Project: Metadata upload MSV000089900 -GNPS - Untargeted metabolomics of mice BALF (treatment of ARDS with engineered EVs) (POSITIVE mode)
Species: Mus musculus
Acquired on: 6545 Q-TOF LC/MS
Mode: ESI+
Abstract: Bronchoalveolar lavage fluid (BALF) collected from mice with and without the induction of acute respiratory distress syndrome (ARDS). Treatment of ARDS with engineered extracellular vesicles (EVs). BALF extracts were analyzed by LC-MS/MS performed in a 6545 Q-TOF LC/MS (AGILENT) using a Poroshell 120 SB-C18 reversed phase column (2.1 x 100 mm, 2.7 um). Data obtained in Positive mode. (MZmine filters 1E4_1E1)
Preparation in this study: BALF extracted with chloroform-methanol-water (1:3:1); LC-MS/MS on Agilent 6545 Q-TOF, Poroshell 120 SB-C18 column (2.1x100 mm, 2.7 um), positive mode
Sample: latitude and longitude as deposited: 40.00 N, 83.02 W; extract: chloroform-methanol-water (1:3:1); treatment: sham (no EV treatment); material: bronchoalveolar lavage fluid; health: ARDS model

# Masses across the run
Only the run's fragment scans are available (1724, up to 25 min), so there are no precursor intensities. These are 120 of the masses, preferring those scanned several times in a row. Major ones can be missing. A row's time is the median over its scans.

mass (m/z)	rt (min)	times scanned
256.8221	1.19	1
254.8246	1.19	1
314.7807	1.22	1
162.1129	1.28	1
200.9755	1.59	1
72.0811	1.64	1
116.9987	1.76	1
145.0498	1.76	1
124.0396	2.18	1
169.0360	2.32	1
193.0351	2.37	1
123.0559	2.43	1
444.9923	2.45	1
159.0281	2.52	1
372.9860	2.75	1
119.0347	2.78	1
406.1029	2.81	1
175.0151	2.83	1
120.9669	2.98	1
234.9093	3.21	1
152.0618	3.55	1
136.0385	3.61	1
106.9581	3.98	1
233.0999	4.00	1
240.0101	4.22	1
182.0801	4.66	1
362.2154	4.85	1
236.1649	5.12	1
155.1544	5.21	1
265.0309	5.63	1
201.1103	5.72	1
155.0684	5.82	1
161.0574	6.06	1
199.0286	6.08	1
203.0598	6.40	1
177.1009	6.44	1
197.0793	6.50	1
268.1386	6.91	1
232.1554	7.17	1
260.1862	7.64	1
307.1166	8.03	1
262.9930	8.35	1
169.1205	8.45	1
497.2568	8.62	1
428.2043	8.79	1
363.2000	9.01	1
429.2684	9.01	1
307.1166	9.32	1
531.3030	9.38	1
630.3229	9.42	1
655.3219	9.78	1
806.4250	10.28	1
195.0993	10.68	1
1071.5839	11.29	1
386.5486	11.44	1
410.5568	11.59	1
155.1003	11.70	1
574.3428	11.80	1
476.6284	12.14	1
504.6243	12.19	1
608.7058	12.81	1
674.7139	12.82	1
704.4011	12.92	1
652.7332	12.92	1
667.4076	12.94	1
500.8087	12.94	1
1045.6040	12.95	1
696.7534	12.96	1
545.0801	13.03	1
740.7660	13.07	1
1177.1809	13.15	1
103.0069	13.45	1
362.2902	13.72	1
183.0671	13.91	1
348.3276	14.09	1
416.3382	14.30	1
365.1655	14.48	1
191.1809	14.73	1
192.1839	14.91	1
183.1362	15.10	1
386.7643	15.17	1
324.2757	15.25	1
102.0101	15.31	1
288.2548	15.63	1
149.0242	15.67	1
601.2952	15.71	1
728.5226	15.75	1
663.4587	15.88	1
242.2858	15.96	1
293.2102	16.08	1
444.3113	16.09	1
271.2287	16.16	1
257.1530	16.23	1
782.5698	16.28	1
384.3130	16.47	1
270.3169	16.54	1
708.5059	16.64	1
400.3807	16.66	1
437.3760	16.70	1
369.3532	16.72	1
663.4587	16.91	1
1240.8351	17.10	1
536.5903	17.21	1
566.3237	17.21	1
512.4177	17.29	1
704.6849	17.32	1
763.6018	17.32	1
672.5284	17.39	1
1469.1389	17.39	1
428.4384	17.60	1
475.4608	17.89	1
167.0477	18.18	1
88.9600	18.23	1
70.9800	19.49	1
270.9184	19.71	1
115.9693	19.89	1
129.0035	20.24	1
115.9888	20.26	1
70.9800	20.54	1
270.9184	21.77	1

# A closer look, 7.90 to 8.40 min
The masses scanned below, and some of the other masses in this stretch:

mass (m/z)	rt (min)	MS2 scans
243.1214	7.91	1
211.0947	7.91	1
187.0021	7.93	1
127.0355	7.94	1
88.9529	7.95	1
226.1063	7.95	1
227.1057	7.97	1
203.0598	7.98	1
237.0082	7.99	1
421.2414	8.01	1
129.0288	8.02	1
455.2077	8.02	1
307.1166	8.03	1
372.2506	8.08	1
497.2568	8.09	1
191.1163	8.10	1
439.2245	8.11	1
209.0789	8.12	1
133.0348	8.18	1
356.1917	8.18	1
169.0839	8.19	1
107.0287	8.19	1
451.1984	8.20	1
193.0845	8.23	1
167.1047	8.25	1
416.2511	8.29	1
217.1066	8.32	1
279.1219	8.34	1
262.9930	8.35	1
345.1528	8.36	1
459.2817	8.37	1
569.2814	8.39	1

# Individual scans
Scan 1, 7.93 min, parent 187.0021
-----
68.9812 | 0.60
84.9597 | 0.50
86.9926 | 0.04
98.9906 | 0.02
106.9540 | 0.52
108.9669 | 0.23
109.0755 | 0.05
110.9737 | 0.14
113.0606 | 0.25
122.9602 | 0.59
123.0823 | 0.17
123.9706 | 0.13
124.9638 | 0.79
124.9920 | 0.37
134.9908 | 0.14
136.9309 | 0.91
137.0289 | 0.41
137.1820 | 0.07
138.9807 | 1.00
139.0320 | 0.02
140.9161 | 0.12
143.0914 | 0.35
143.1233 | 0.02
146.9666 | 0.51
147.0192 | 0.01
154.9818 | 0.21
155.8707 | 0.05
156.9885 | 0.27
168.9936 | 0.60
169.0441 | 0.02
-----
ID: Likely inorganic or metal-containing ion. Estimated probability 0.65.

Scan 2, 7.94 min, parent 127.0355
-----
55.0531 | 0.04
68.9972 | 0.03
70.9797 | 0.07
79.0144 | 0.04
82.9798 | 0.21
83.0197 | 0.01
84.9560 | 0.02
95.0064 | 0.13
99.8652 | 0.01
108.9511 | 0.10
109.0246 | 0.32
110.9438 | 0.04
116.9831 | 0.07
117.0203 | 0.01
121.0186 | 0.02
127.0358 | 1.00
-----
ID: Likely magnesium adduct ion: MgC3H7N2O2+. This scan alone may not settle the call. Estimated probability 0.67.

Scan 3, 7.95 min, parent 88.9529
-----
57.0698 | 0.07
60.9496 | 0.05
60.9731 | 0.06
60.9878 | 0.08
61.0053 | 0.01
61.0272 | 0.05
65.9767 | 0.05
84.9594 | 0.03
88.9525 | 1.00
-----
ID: Likely inorganic or metal-containing ion. Estimated probability 0.80.

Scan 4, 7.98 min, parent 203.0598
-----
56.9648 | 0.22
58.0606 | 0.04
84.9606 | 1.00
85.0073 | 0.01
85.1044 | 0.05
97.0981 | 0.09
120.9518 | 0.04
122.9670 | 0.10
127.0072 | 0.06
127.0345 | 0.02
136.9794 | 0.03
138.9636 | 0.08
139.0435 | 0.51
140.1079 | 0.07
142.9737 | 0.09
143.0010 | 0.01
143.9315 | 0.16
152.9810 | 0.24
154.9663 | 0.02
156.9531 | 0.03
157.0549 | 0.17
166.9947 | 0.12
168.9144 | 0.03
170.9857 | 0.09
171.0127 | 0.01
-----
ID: Mass differences fit CH2O2 to 157.0549, CH2O2 + H2O to 139.0435.

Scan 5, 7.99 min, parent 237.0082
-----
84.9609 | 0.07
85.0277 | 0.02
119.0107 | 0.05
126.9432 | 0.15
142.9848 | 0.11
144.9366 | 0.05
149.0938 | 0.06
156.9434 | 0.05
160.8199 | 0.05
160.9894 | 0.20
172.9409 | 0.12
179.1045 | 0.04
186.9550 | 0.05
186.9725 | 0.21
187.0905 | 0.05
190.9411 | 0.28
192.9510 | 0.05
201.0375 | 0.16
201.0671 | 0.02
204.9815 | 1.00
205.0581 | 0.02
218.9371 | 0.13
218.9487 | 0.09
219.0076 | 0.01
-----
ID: Likely inorganic or metal-containing ion. Estimated probability 0.65.

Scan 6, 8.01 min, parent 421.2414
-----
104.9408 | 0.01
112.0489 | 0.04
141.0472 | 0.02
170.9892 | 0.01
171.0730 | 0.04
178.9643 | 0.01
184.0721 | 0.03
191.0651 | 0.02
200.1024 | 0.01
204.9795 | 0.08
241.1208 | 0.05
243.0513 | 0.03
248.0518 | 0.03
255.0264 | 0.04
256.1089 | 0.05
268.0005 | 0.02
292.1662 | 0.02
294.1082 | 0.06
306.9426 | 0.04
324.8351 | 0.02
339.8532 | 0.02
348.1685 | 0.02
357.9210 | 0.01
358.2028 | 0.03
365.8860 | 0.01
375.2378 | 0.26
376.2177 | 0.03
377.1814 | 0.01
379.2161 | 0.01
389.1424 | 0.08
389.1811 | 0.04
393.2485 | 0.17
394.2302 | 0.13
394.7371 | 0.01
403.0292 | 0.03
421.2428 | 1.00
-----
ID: Mass differences fit HCN to 394.2302, CH3NO to 376.2177.

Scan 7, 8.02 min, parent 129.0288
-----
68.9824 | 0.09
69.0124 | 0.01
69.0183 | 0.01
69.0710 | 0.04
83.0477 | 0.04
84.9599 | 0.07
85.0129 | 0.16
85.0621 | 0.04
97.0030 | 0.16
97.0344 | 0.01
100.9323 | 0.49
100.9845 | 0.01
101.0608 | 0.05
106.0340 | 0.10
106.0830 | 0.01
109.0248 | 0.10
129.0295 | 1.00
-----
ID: Likely inorganic or metal-containing ion. This scan alone may not settle the call. Estimated probability 0.78.

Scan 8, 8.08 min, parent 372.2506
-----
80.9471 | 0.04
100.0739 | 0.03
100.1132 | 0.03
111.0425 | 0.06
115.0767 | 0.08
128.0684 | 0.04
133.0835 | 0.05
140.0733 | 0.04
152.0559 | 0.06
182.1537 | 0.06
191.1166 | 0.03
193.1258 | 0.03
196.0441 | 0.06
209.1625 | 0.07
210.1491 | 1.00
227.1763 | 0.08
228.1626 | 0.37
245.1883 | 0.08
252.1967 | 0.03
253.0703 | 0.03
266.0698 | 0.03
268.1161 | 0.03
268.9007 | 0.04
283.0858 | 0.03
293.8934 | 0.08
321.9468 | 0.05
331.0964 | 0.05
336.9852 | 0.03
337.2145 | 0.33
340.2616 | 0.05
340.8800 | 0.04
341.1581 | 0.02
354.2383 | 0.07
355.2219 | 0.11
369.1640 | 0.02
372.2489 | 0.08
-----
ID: Ion C18H34N3O5+, likely [M+H]+ of C18H33N3O5; structure open. Estimated probability 0.72. Class: Fatty Acyls.
Peak assignments: m/z 372.2489 precursor; m/z 355.2219 C18H31N2O5+ loss of NH3; m/z 354.2383 C18H32N3O4+ loss of H2O; m/z 337.2145 C18H29N2O4+ loss of H2O + NH3; m/z 228.1626 C15H20N2+•; m/z 227.1763 C12H23N2O2+; m/z 210.1491 C12H20NO2+; m/z 182.1537 C11H20NO+; m/z 152.0559 C4H10NO5+

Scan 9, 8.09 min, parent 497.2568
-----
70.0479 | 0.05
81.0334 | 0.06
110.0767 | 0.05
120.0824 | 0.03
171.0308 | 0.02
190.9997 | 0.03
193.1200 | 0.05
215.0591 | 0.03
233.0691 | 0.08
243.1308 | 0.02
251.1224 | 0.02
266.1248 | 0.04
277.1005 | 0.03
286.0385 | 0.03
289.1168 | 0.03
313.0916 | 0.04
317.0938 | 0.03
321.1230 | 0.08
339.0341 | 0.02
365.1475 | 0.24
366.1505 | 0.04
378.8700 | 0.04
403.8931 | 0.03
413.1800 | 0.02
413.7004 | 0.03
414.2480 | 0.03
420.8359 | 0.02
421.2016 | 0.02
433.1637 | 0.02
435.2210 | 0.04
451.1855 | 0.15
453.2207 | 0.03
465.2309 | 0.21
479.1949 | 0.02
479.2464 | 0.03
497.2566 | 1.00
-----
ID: Mass differences fit H2O to 479.2464, CH4O to 465.2309.

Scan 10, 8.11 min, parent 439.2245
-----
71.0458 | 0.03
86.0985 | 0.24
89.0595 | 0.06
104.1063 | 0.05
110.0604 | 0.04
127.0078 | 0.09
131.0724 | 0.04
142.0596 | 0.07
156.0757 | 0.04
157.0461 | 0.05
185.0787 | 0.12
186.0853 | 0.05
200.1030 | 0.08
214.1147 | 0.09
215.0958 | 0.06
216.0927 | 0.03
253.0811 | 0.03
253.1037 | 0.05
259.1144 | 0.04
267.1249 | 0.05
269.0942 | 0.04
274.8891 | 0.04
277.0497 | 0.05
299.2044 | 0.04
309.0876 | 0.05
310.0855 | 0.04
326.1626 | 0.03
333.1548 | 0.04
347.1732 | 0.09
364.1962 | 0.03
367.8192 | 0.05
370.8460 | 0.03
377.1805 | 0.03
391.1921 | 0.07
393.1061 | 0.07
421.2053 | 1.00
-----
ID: No annotation.

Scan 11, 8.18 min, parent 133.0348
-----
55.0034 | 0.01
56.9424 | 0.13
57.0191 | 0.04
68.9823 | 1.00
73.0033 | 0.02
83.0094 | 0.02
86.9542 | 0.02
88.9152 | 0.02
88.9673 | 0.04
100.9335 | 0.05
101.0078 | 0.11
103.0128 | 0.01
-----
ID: Likely magnesium adduct ion: MgC3H9O4+. Estimated probability 0.74.

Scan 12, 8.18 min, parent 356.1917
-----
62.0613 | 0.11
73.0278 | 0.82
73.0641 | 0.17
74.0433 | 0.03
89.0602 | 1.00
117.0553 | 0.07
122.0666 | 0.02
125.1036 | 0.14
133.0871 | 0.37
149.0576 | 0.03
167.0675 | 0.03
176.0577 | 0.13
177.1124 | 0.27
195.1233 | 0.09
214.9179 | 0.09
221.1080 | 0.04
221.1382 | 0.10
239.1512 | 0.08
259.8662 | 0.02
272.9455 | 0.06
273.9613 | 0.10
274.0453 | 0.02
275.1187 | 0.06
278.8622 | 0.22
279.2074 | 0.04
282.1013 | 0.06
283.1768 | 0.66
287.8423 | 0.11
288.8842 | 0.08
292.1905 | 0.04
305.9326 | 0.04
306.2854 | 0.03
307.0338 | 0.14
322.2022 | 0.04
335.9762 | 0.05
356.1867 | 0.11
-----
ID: Best ion formula, uncertain: C14H30NO9+. Estimated probability 0.58.
Candidates for C14H26O9 [M+NH4]+, with the chance of each: O=C(O)CCOCCOCCOCCOCCOCCC(=O)O 0.39; other 0.61
Peak assignments: m/z 283.1768 C12H27O7+ loss of C2H3NO2; m/z 221.1382 C10H21O5+; m/z 195.1233 C8H19O5+; m/z 177.1124 C8H17O4+; m/z 133.0871 C6H13O3+; m/z 117.0553 C5H9O3+; m/z 89.0602 C4H9O2+; m/z 73.0641 C4H9O+; m/z 73.0278 C3H5O2+

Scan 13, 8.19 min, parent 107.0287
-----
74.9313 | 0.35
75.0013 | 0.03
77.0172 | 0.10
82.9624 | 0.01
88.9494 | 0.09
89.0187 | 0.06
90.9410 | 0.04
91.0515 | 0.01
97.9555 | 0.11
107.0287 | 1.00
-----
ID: Mass differences fit H2O to 89.0187, CH2O to 77.0172.

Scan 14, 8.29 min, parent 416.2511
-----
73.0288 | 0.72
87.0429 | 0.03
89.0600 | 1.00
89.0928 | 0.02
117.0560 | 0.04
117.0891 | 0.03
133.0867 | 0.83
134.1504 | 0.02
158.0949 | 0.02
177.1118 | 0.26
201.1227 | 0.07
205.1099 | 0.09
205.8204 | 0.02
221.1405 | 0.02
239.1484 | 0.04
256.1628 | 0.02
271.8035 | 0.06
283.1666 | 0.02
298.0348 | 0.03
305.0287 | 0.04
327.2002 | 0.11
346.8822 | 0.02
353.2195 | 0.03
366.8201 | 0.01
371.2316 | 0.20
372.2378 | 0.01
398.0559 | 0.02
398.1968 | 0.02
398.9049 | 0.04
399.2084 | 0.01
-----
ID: Ion C17H38NO10+, likely [M+NH4]+ of C17H34O10; structure open. Estimated probability 0.88. Class: Carboxylic acids and derivatives.
Candidates for C17H34O10 [M+NH4]+, with the chance of each: O=COCCOCCOCCOCCOCCOCCOCCOCCO (in silico) 0.21; other 0.79
Peak assignments: m/z 327.2002 C14H31O8+ loss of C3H7NO2; m/z 177.1118 C8H17O4+; m/z 133.0867 C6H13O3+; m/z 89.0600 C4H9O2+; m/z 73.0288 C3H5O2+

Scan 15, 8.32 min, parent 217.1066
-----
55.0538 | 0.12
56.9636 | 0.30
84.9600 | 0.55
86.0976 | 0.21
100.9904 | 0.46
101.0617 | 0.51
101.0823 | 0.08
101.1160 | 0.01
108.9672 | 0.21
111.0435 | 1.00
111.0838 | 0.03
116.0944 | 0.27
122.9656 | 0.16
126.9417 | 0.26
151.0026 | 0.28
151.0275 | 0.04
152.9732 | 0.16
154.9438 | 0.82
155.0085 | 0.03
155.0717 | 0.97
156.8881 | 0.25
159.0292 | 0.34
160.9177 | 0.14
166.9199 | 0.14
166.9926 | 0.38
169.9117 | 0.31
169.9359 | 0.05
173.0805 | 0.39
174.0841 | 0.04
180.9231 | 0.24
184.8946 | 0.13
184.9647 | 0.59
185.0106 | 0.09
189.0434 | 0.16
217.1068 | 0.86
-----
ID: Mass differences fit C6H10O5 to 55.0538.

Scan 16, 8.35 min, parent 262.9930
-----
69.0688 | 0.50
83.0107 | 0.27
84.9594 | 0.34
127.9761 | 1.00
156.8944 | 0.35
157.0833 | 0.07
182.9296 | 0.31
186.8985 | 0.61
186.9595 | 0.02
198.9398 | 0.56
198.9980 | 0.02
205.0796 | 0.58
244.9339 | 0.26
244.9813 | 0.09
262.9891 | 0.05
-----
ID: Likely inorganic or metal-containing ion. Estimated probability 0.65.

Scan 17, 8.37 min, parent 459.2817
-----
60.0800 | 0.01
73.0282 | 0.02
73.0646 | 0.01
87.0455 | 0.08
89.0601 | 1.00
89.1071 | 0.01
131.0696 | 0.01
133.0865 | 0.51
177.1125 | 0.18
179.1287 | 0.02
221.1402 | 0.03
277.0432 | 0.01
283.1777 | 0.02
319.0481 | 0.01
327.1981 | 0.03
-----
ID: [M+H]+ of C20H42O11, probably decaethylene glycol, OCCOCCOCCOCCOCCOCCOCCOCCOCCOCCO. Estimated probability 0.81. Class: Organooxygen compounds.
Candidates for C20H42O11 [M+H]+, with the chance of each: decaethylene glycol, OCCOCCOCCOCCOCCOCCOCCOCCOCCOCCO 0.81; other 0.19
Peak assignments: m/z 177.1125 C8H17O4+ from *CCOCCOCCOCCO; m/z 133.0865 C6H13O3+ from *CCOCCOCCO; m/z 89.0601 C4H9O2+ from *CCOCCO

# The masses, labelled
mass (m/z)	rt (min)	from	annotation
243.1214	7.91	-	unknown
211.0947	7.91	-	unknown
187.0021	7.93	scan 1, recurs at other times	probably an inorganic or metal-containing ion (perhaps background, or a peak's tail)
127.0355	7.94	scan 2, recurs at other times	probably a magnesium adduct ion (perhaps background, or a peak's tail)
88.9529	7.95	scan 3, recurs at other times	probably an inorganic or metal-containing ion (perhaps background, or a peak's tail)
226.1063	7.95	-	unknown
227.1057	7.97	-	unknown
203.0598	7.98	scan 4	unknown
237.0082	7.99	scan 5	probably an inorganic or metal-containing ion
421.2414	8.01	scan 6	unknown
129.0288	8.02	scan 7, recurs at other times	probably an inorganic or metal-containing ion (perhaps background, or a peak's tail)
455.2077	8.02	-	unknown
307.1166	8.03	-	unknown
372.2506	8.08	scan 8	probably C18H33N3O5 [M+H]+
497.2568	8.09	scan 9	unknown
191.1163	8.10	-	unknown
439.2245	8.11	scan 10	unknown
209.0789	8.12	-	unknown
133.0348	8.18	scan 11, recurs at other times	probably a magnesium adduct ion (perhaps background, or a peak's tail)
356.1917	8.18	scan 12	tentatively C14H30NO9+
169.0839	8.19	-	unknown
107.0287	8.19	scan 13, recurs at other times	unknown (perhaps background, or a peak's tail)
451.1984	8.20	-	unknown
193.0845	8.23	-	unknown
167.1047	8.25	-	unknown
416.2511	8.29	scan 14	probably C17H34O10 [M+NH4]+
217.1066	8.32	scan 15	unknown
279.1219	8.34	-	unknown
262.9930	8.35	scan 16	probably an inorganic or metal-containing ion
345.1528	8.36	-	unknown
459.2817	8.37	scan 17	likely decaethylene glycol, C20H42O11 [M+H]+, usually a lab contaminant
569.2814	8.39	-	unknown